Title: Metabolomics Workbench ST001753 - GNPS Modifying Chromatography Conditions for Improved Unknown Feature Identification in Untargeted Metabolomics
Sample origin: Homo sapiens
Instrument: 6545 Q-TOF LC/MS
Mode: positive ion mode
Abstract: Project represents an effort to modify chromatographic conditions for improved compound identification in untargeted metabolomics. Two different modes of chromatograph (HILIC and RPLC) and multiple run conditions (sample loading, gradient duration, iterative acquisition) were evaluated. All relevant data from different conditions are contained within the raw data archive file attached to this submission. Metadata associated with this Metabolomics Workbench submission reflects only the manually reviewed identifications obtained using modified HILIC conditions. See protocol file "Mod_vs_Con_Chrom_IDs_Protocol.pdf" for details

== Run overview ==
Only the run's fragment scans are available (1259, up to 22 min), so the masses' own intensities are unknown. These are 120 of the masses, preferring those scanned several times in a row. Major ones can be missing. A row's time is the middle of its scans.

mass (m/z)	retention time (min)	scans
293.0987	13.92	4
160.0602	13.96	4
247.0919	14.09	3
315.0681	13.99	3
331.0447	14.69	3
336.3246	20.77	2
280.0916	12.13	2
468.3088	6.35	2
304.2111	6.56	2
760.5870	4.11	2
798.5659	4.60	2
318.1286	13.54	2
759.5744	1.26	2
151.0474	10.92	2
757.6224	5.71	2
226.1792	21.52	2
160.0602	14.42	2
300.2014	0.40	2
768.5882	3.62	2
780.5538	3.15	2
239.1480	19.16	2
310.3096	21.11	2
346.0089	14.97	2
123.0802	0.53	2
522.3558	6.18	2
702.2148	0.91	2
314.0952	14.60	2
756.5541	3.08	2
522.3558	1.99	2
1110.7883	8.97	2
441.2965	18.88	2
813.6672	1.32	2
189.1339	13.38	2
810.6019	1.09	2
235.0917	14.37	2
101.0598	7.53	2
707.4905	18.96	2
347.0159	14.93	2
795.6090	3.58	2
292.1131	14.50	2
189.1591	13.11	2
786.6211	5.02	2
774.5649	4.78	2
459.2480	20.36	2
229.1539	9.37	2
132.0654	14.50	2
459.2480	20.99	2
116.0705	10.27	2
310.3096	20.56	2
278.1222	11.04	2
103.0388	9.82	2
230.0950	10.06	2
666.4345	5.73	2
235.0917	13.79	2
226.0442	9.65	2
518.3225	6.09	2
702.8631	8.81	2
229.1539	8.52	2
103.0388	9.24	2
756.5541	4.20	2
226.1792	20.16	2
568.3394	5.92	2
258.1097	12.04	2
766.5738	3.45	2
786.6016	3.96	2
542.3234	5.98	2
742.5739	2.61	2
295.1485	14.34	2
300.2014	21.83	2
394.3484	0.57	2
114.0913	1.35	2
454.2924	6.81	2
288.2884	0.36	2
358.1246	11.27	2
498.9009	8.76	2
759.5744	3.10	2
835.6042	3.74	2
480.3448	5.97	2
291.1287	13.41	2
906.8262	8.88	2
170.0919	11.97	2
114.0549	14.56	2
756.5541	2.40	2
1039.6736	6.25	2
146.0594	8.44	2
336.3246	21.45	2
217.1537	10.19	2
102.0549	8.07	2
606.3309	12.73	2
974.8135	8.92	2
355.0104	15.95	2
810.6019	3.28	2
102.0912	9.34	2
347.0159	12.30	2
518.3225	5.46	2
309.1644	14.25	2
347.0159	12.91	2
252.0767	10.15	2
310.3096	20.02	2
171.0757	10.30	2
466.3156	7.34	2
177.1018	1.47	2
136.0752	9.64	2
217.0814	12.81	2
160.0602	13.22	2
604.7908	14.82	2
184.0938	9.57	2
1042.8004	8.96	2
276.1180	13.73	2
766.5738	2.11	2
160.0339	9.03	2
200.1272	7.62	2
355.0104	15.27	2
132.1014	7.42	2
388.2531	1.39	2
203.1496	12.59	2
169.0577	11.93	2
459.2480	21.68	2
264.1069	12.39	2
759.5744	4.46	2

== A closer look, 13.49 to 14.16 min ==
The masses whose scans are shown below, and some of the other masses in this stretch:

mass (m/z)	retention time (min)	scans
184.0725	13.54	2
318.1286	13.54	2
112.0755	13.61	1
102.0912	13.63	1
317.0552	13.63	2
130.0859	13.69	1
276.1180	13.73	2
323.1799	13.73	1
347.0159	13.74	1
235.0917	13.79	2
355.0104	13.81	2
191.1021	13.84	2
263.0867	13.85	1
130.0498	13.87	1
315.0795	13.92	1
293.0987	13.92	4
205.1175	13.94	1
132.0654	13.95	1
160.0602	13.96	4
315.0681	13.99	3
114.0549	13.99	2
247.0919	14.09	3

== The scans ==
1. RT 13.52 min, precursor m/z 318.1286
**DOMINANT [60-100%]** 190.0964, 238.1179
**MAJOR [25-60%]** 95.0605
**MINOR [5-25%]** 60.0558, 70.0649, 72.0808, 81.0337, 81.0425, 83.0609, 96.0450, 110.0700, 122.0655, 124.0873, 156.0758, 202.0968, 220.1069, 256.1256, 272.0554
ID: C12H20N3O7+; most likely C12H19N3O7 as [M+H]+. No structure assigned. (p = 0.96).
Assigned peaks: m/z 238.1179 C11H16N3O3+ loss of CH4O4 | m/z 220.1069 C11H14N3O2+ | m/z 202.0968 C11H12N3O+ | m/z 190.0964 C10H12N3O+ | m/z 156.0758 C6H10N3O2+ loss of C6H10O5 | m/z 124.0873 C6H10N3+ loss of C6H10O7 | m/z 96.0450 C5H6NO+ | m/z 95.0605 C5H7N2+ | m/z 83.0609 C4H7N2+ | m/z 81.0337 C5H5O+ | m/z 72.0808 C4H10N+ | m/z 70.0649 C4H8N+
Structure candidates for C12H19N3O7 [M+H]+, most likely first: <small>D</small>-Fructose-<small>L</small>-histidine, O=C(O)C(Cc1cnc[nH]1)NCC(=O)C(O)C(O)C(O)CO: 0.20 | N-(1-Deoxy-1-fructosyl)histidine, O=C(O)C(Cc1c[nH]cn1)NCC1(O)OC(CO)C(O)C1O: 0.12 | O=C(O)C(Cc1cnc[nH]1)NCC1(O)OCC(O)C(O)C1O: 0.05 | not listed: 0.63

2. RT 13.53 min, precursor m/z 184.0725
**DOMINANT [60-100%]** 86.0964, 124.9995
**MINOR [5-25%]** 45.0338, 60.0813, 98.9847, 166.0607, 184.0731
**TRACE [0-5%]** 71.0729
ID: Ion formula C5H15NO4P+; adduct and structure open. (p = 1.00).
Assigned peaks: m/z 184.0731 C5H15NO4P+ precursor | m/z 124.9995 C2H6O4P+ loss of C3H9N | m/z 98.9847 H4O4P+ loss of C5H11N | m/z 86.0964 C5H12N+ loss of H3PO4 | m/z 60.0813 C3H10N+ loss of C2H5O4P | m/z 45.0338 C2H5O+ loss of C3H10NO3P

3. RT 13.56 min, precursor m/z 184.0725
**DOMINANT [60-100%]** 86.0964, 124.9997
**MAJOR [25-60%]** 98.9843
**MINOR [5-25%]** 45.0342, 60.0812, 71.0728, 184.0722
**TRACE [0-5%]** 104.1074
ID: Ion formula C5H15NO4P+; adduct and structure open. (p = 1.00).
Assigned peaks: m/z 184.0722 C5H15NO4P+ precursor | m/z 124.9997 C2H6O4P+ loss of C3H9N | m/z 104.1074 C5H14NO+ loss of HPO3 | m/z 98.9843 H4O4P+ loss of C5H11N | m/z 86.0964 C5H12N+ loss of H3PO4 | m/z 60.0812 C3H10N+ loss of C2H5O4P | m/z 45.0342 C2H5O+ loss of C3H10NO3P

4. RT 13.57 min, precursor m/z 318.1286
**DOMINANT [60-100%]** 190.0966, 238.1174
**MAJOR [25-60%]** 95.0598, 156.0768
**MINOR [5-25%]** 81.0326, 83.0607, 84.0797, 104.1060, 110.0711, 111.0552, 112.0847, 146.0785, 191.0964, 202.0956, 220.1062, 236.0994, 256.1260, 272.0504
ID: C12H20N3O7+; most likely C12H19N3O7 as [M+H]+. No structure assigned. (p = 0.94). Class: Carboxylic acids and derivatives.
Assigned peaks: m/z 238.1174 C11H16N3O3+ loss of CH4O4 | m/z 190.0966 C10H12N3O+ | m/z 156.0768 C6H10N3O2+ loss of C6H10O5 | m/z 111.0552 C5H7N2O+ | m/z 110.0711 C5H8N3+ | m/z 104.1060 C5H14NO+ | m/z 95.0598 C5H7N2+ | m/z 84.0797 C5H10N+ | m/z 83.0607 C4H7N2+ | m/z 81.0326 C5H5O+
Structure candidates for C12H19N3O7 [M+H]+, most likely first: <small>D</small>-Fructose-<small>L</small>-histidine, O=C(O)C(Cc1cnc[nH]1)NCC(=O)C(O)C(O)C(O)CO: 0.19 | N-(1-Deoxy-1-fructosyl)histidine, O=C(O)C(Cc1c[nH]cn1)NCC1(O)OC(CO)C(O)C1O: 0.12 | O=C(O)C(Cc1cnc[nH]1)NCC1(O)OCC(O)C(O)C1O: 0.05 | not listed: 0.64

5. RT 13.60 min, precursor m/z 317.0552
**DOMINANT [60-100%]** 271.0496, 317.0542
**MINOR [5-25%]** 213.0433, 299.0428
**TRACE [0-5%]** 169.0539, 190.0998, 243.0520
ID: Tentative formulas, best first: C10H13N4O6S+ 0.37. Neutral losses: CH2O2 to 271.0496.

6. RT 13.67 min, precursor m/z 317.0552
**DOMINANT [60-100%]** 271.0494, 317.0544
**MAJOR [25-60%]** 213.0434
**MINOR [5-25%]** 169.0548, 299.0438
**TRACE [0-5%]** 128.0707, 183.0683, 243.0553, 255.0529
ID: Tentative formulas, best first: C10H13N4O6S+ 0.36. Neutral losses: H2O to 299.0438, CH2O2 to 271.0494.

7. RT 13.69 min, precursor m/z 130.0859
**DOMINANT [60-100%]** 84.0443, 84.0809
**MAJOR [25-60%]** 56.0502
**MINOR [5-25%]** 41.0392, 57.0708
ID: Tentatively Pipecolic acid, O=C(O)C1CCCCN1 (C6H11NO2, [M+H]+). (p = 0.68). Class: Carboxylic acids and derivatives.
Assigned peaks: m/z 84.0809 C5H10N+ loss of CH2O2 | m/z 84.0443 C4H6NO+ loss of C2H6O | m/z 57.0708 C4H9+ loss of C2H3NO2 | m/z 56.0502 C3H6N+ loss of C3H6O2 | m/z 41.0392 C3H5+ loss of C3H7NO2
Structure candidates for C6H11NO2 [M+H]+, most likely first: Pipecolic acid, O=C(O)C1CCCCN1: 0.68 | not listed: 0.32

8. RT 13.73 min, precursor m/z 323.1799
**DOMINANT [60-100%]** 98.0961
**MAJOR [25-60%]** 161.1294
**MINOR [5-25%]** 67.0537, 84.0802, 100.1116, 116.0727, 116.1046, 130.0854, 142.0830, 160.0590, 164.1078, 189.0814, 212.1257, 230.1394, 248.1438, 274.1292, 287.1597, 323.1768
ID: Tentative formulas, best first: C13H27N2O7+ 0.14. Fragments with one fitting formula: 164.1078 C10H14NO+, 100.1116 C6H14N+, 98.0961 C6H12N+, 84.0802 C5H10N+, 67.0537 C5H7+.

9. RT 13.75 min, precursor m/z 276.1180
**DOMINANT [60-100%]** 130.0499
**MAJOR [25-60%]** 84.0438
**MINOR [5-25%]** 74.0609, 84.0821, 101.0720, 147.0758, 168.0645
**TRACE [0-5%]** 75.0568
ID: Ion formula C10H18N3O6+; adduct and structure open. (p = 1.00). Class: Carboxylic acids and derivatives.
Assigned peaks: m/z 168.0645 C8H10NO3+ loss of C2H8N2O3 | m/z 147.0758 C5H11N2O3+ loss of C5H7NO3 | m/z 130.0499 C5H8NO3+ loss of C5H10N2O3 | m/z 101.0720 C4H9N2O+ loss of C6H9NO5 | m/z 84.0438 C4H6NO+ loss of C6H12N2O5 | m/z 74.0609 C3H8NO+

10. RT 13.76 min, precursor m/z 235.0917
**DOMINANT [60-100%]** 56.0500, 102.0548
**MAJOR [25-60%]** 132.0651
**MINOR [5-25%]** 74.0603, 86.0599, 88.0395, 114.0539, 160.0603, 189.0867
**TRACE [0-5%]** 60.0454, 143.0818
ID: Likely Ethylenediaminetriacetic acid, O=C(O)CNCCN(CC(=O)O)CC(=O)O (C8H14N2O6, [M+H]+). (p = 0.70).
Assigned peaks: m/z 189.0867 C7H13N2O4+ loss of CH2O2 | m/z 160.0603 C6H10NO4+ (piece *CCN(CC(=O)O)CC(=O)O) | m/z 143.0818 C6H11N2O2+ loss of C2H4O4 | m/z 132.0651 C5H10NO3+ loss of C3H5NO3 | m/z 114.0539 C5H8NO2+ loss of C3H7NO4 | m/z 102.0548 C4H8NO2+ (piece *CCNCC(=O)O) | m/z 88.0395 C3H6NO2+ loss of C5H9NO4 | m/z 86.0599 C4H8NO+ loss of C4H7NO5 | m/z 74.0603 C3H8NO+ loss of C5H7NO5 | m/z 60.0454 C2H6NO+ loss of C6H9NO5 | m/z 56.0500 C3H6N+ loss of C5H9NO6
Structure candidates for C8H14N2O6 [M+H]+, most likely first: Ethylenediaminetriacetic acid, O=C(O)CNCCN(CC(=O)O)CC(=O)O: 0.70 | not listed: 0.30

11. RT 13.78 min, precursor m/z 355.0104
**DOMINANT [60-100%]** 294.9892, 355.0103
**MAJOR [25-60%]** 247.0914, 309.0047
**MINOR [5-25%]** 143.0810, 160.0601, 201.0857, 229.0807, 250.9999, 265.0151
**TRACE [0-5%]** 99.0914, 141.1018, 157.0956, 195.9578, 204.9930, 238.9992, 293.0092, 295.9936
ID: Neutral losses: CH2O2 to 309.0047, C2H4O2 to 294.9892. Fragments with one fitting formula: 143.0810 C6H11N2O2+, 99.0914 C5H11N2+.

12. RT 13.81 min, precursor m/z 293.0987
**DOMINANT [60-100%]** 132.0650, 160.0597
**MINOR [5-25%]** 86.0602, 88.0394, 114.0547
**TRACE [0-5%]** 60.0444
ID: EDTA, C10H16N2O8, [M+H]+, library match (level 2). SMILES O=C(O)CN(CCN(CC(=O)O)CC(=O)O)CC(=O)O. (Carboxylic acids and derivatives).
Assigned peaks: m/z 160.0597 C6H10NO4+ (piece *CCN(CC(=O)O)CC(=O)O) | m/z 132.0650 C5H10NO3+ loss of C5H7NO5 | m/z 114.0547 C5H8NO2+ loss of C5H9NO6 | m/z 88.0394 C3H6NO2+ | m/z 86.0602 C4H8NO+ | m/z 60.0444 C2H6NO+

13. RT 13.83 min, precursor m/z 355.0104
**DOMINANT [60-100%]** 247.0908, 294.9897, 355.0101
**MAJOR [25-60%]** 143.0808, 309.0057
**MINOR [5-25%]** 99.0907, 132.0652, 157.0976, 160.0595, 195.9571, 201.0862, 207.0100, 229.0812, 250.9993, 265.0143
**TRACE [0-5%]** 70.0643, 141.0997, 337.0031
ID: Neutral losses: CH2O2 to 309.0057, C2H4O2 to 294.9897. Fragments with one fitting formula: 143.0808 C6H11N2O2+, 132.0652 C5H10NO3+, 99.0907 C5H11N2+.

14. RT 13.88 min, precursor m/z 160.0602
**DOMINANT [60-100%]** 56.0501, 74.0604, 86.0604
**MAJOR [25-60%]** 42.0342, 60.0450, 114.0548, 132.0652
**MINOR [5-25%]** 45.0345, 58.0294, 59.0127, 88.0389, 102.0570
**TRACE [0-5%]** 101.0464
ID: Ion formula C6H10NO4+; adduct and structure open. (p = 0.99). Class: Carboxylic acids and derivatives.
Assigned peaks: m/z 132.0652 C5H10NO3+ loss of CO | m/z 114.0548 C5H8NO2+ loss of CH2O2 | m/z 88.0389 C3H6NO2+ loss of C3H4O2 | m/z 86.0604 C4H8NO+ loss of C2H2O3 | m/z 74.0604 C3H8NO+ loss of C3H2O3 | m/z 60.0450 C2H6NO+ loss of C4H4O3 | m/z 59.0127 C2H3O2+ loss of C4H7NO2 | m/z 58.0294 C2H4NO+ loss of C4H6O3 | m/z 56.0501 C3H6N+ loss of C3H4O4 | m/z 45.0345 C2H5O+ loss of C4H5NO3 | m/z 42.0342 C2H4N+ loss of C4H6O4

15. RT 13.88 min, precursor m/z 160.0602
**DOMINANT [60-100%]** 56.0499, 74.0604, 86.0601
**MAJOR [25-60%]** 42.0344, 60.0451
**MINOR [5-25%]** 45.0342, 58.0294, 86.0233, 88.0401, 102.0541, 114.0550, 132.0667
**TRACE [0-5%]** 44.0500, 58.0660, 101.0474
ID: Ion formula C6H10NO4+; adduct and structure open. (p = 0.99). Class: Carboxylic acids and derivatives.
Assigned peaks: m/z 114.0550 C5H8NO2+ loss of CH2O2 | m/z 102.0541 C4H8NO2+ loss of C2H2O2 | m/z 88.0401 C3H6NO2+ loss of C3H4O2 | m/z 86.0601 C4H8NO+ loss of C2H2O3 | m/z 86.0233 C3H4NO2+ loss of C3H6O2 | m/z 74.0604 C3H8NO+ loss of C3H2O3 | m/z 60.0451 C2H6NO+ loss of C4H4O3 | m/z 58.0660 C3H8N+ loss of C3H2O4 | m/z 58.0294 C2H4NO+ loss of C4H6O3 | m/z 56.0499 C3H6N+ loss of C3H4O4 | m/z 45.0342 C2H5O+ loss of C4H5NO3 | m/z 44.0500 C2H6N+ loss of C4H4O4 | m/z 42.0344 C2H4N+ loss of C4H6O4

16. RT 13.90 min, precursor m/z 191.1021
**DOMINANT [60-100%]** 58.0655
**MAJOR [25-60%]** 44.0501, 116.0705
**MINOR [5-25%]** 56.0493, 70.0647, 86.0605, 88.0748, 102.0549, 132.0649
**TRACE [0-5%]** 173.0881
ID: C7H15N2O4+; most likely C7H14N2O4 as [M+H]+. No structure assigned. (p = 0.96).
Assigned peaks: m/z 132.0649 C5H10NO3+ loss of C2H5NO | m/z 116.0705 C5H10NO2+ loss of C2H5NO2 | m/z 102.0549 C4H8NO2+ loss of C3H7NO2 | m/z 88.0748 C4H10NO+ loss of C3H5NO3 | m/z 86.0605 C4H8NO+ loss of C3H7NO3 | m/z 70.0647 C4H8N+ loss of C3H7NO4 | m/z 58.0655 C3H8N+ loss of C4H7NO4 | m/z 56.0493 C3H6N+ loss of C4H9NO4 | m/z 44.0501 C2H6N+ loss of C5H9NO4

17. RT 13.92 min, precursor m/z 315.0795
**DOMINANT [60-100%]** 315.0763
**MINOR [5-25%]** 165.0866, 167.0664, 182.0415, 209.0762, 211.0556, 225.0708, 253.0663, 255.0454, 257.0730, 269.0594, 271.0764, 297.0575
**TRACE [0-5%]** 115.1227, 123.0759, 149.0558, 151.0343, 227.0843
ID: Comes out with scan 12, and together they fit one molecule, C10H16N2O8, as [M+H]+ there and [M+Na]+ here. Without that clue: No confident match or formula.

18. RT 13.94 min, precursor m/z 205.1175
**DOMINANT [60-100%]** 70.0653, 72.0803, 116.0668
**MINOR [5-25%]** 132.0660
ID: Ion formula probably C8H17N2O4+. (p = 0.73).
Assigned peaks: m/z 132.0660 C5H10NO3+ loss of C3H7NO | m/z 72.0803 C4H10N+ loss of C4H7NO4 | m/z 70.0653 C4H8N+ loss of C4H9NO4

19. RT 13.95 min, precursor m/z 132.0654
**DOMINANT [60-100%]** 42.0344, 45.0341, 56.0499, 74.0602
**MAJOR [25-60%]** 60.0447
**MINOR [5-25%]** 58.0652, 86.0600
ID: C5H10NO3+; most likely C5H9NO3 as [M+H]+. No structure assigned. (p = 0.91).
Assigned peaks: m/z 86.0600 C4H8NO+ loss of CH2O2 | m/z 74.0602 C3H8NO+ loss of C2H2O2 | m/z 60.0447 C2H6NO+ loss of C3H4O2 | m/z 58.0652 C3H8N+ loss of C2H2O3 | m/z 56.0499 C3H6N+ loss of C2H4O3 | m/z 45.0341 C2H5O+ loss of C3H5NO2 | m/z 42.0344 C2H4N+ loss of C3H6O3
Structure candidates for C5H9NO3 [M+H]+, most likely first: 3-(2-hydroxyethyl)-1,3-oxazolidin-5-one, O=C1CN(CCO)CO1: 0.08 | 2-(1,3-oxazolidin-3-yl)acetic acid, O=C(O)CN1CCOC1: 0.08 | not listed: 0.84

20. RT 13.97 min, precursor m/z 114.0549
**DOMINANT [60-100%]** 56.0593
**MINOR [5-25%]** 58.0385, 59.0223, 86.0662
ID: Ion formula probably C5H8NO2+. Some main peaks are unassigned, so the spectrum may be mixed.

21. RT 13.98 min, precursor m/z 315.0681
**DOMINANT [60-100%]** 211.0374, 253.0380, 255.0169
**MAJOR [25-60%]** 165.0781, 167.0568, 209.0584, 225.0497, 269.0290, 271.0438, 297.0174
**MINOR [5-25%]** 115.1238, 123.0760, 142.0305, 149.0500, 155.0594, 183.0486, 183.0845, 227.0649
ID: Likely calcium adduct ion: CaC11H19N2O4S+. (p = 0.60)

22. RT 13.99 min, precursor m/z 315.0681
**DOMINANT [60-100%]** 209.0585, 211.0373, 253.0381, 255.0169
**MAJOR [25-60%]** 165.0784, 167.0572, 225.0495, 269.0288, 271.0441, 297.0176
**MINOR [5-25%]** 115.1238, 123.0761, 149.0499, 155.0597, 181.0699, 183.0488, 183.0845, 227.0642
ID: Likely calcium adduct ion: CaC11H19N2O4S+. (p = 0.60)

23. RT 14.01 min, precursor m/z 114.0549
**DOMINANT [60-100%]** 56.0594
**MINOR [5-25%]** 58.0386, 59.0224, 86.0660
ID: Ion formula probably C5H8NO2+. Some main peaks are unassigned, so the spectrum may be mixed.

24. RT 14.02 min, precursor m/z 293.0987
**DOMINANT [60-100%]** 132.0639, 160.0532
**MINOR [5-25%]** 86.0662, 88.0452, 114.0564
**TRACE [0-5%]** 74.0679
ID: Ion formula C10H17N2O8+; adduct and structure open. A better scan would help confirm this.

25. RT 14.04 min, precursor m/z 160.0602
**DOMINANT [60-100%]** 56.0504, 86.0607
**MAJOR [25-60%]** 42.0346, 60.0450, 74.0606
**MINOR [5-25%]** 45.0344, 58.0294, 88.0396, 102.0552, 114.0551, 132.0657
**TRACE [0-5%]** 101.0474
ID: Ion formula C6H10NO4+; adduct and structure open. (p = 0.99). Class: Carboxylic acids and derivatives.
Assigned peaks: m/z 132.0657 C5H10NO3+ loss of CO | m/z 114.0551 C5H8NO2+ loss of CH2O2 | m/z 102.0552 C4H8NO2+ loss of C2H2O2 | m/z 88.0396 C3H6NO2+ loss of C3H4O2 | m/z 86.0607 C4H8NO+ loss of C2H2O3 | m/z 74.0606 C3H8NO+ loss of C3H2O3 | m/z 60.0450 C2H6NO+ loss of C4H4O3 | m/z 58.0294 C2H4NO+ loss of C4H6O3 | m/z 56.0504 C3H6N+ loss of C3H4O4 | m/z 45.0344 C2H5O+ loss of C4H5NO3 | m/z 42.0346 C2H4N+ loss of C4H6O4

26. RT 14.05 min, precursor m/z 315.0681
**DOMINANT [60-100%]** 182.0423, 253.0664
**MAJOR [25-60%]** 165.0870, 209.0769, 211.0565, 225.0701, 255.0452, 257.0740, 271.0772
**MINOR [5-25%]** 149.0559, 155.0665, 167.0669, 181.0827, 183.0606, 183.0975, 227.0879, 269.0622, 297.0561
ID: Neutral losses: CO2 to 271.0772, CH2O2 to 269.0622.

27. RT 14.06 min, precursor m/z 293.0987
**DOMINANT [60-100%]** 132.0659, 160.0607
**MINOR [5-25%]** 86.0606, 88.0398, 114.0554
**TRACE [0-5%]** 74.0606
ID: C10H16N2O8, seen as [M+H]+. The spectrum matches EDTA, C(C(=O)O)N(CCN(CC(=O)O)CC(=O)O)CC(=O)O (MSI level 2). Compound class: Carboxylic acids and derivatives.
Assigned peaks: m/z 160.0607 C6H10NO4+ (piece *CCN(CC(=O)O)CC(=O)O) | m/z 132.0659 C5H10NO3+ loss of C5H7NO5 | m/z 114.0554 C5H8NO2+ loss of C5H9NO6 | m/z 88.0398 C3H6NO2+ | m/z 86.0606 C4H8NO+ | m/z 74.0606 C3H8NO+

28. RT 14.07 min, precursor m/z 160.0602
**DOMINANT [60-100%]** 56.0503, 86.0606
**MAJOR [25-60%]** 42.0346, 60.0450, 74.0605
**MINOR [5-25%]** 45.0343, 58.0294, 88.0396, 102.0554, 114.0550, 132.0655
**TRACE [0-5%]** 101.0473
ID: Ion formula C6H10NO4+; adduct and structure open. (p = 0.99). Class: Carboxylic acids and derivatives.
Assigned peaks: m/z 132.0655 C5H10NO3+ loss of CO | m/z 114.0550 C5H8NO2+ loss of CH2O2 | m/z 102.0554 C4H8NO2+ loss of C2H2O2 | m/z 88.0396 C3H6NO2+ loss of C3H4O2 | m/z 86.0606 C4H8NO+ loss of C2H2O3 | m/z 74.0605 C3H8NO+ loss of C3H2O3 | m/z 60.0450 C2H6NO+ loss of C4H4O3 | m/z 58.0294 C2H4NO+ loss of C4H6O3 | m/z 56.0503 C3H6N+ loss of C3H4O4 | m/z 45.0343 C2H5O+ loss of C4H5NO3 | m/z 42.0346 C2H4N+ loss of C4H6O4

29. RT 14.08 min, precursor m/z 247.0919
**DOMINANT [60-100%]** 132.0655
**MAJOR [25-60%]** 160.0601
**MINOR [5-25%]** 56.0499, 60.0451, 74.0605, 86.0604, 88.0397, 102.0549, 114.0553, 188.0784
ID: Ion formula C9H15N2O6+; adduct and structure open. (p = 1.00).
Assigned peaks: m/z 160.0601 C6H10NO4+ loss of C3H5NO2 | m/z 132.0655 C5H10NO3+ loss of C4H5NO3 | m/z 114.0553 C5H8NO2+ loss of C4H7NO4 | m/z 102.0549 C4H8NO2+ loss of C5H7NO4 | m/z 88.0397 C3H6NO2+ loss of C6H9NO4 | m/z 86.0604 C4H8NO+ loss of C5H7NO5 | m/z 74.0605 C3H8NO+ loss of C6H7NO5 | m/z 60.0451 C2H6NO+ loss of C7H9NO5 | m/z 56.0499 C3H6N+ loss of C6H9NO6
Structure candidates, most likely first: O=C(O)CN(CO)CCN(CC(=O)O)CC(=O)O as [M+H-H2O]+: 0.17 | C=[N+](CCN(CC(=O)O)CC(=O)O)CC(=O)O as [M]+: 0.06 | not listed: 0.77

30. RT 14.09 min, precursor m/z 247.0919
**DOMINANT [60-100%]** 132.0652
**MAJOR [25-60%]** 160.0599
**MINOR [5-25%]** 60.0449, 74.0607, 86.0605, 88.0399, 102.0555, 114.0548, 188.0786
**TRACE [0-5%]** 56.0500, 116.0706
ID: Ion formula C9H15N2O6+; adduct and structure open. (p = 1.00). Class: Carboxylic acids and derivatives.
Assigned peaks: m/z 160.0599 C6H10NO4+ loss of C3H5NO2 | m/z 132.0652 C5H10NO3+ loss of C4H5NO3 | m/z 116.0706 C5H10NO2+ loss of C4H5NO4 | m/z 114.0548 C5H8NO2+ loss of C4H7NO4 | m/z 102.0555 C4H8NO2+ loss of C5H7NO4 | m/z 88.0399 C3H6NO2+ loss of C6H9NO4 | m/z 86.0605 C4H8NO+ loss of C5H7NO5 | m/z 74.0607 C3H8NO+ loss of C6H7NO5 | m/z 60.0449 C2H6NO+ loss of C7H9NO5 | m/z 56.0500 C3H6N+ loss of C6H9NO6
Structure candidates, most likely first: O=C(O)CN(CO)CCN(CC(=O)O)CC(=O)O as [M+H-H2O]+: 0.17 | C=[N+](CCN(CC(=O)O)CC(=O)O)CC(=O)O as [M]+: 0.06 | not listed: 0.77

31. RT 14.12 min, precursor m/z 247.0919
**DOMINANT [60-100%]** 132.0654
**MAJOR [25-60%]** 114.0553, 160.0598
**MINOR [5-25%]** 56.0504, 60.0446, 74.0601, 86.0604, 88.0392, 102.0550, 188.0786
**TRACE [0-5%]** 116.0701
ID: Ion formula C9H15N2O6+; adduct and structure open. (p = 1.00). Class: Carboxylic acids and derivatives.
Assigned peaks: m/z 160.0598 C6H10NO4+ loss of C3H5NO2 | m/z 132.0654 C5H10NO3+ loss of C4H5NO3 | m/z 116.0701 C5H10NO2+ loss of C4H5NO4 | m/z 114.0553 C5H8NO2+ loss of C4H7NO4 | m/z 102.0550 C4H8NO2+ loss of C5H7NO4 | m/z 88.0392 C3H6NO2+ loss of C6H9NO4 | m/z 86.0604 C4H8NO+ loss of C5H7NO5 | m/z 74.0601 C3H8NO+ loss of C6H7NO5 | m/z 60.0446 C2H6NO+ loss of C7H9NO5 | m/z 56.0504 C3H6N+ loss of C6H9NO6
Structure candidates, most likely first: O=C(O)CN(CO)CCN(CC(=O)O)CC(=O)O as [M+H-H2O]+: 0.17 | C=[N+](CCN(CC(=O)O)CC(=O)O)CC(=O)O as [M]+: 0.06 | not listed: 0.77

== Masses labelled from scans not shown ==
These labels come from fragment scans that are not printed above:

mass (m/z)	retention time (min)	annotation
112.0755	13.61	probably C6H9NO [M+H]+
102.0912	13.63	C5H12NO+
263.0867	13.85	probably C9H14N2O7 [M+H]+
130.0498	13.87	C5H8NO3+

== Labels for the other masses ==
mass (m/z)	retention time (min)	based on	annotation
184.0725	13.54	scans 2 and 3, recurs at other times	C5H15NO4P+ (perhaps background, or a peak's tail)
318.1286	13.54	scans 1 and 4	probably C12H19N3O7 [M+H]+
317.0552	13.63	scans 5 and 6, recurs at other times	no label (perhaps background, or a peak's tail)
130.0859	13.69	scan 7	tentatively Pipecolic acid, C6H11NO2 [M+H]+
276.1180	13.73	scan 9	C10H18N3O6+
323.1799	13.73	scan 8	no label
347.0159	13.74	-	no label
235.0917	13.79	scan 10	likely Ethylenediaminetriacetic acid, C8H14N2O6 [M+H]+
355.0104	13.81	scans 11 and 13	no label
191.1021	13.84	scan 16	probably C7H14N2O4 [M+H]+
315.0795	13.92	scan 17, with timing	probably [M+Na]+ of the molecule that gives 293.0987 (putatively EDTA), usually a lab contaminant
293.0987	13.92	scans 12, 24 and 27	putatively EDTA, C10H16N2O8 [M+H]+, usually a lab contaminant
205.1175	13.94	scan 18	tentatively C8H17N2O4+
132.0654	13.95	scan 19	probably C5H9NO3 [M+H]+
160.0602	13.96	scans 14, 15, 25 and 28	C6H10NO4+
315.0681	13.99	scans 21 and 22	probably a calcium adduct ion
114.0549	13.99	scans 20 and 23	tentatively C5H8NO2+ (the spectrum may be mixed)
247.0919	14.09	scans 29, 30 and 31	C9H15N2O6+

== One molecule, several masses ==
- At 13.92 min, 2 masses probably come from one molecule, putatively EDTA (C10H16N2O8), usually a lab contaminant: 293.0987 [M+H]+ and 315.0795 [M+Na]+.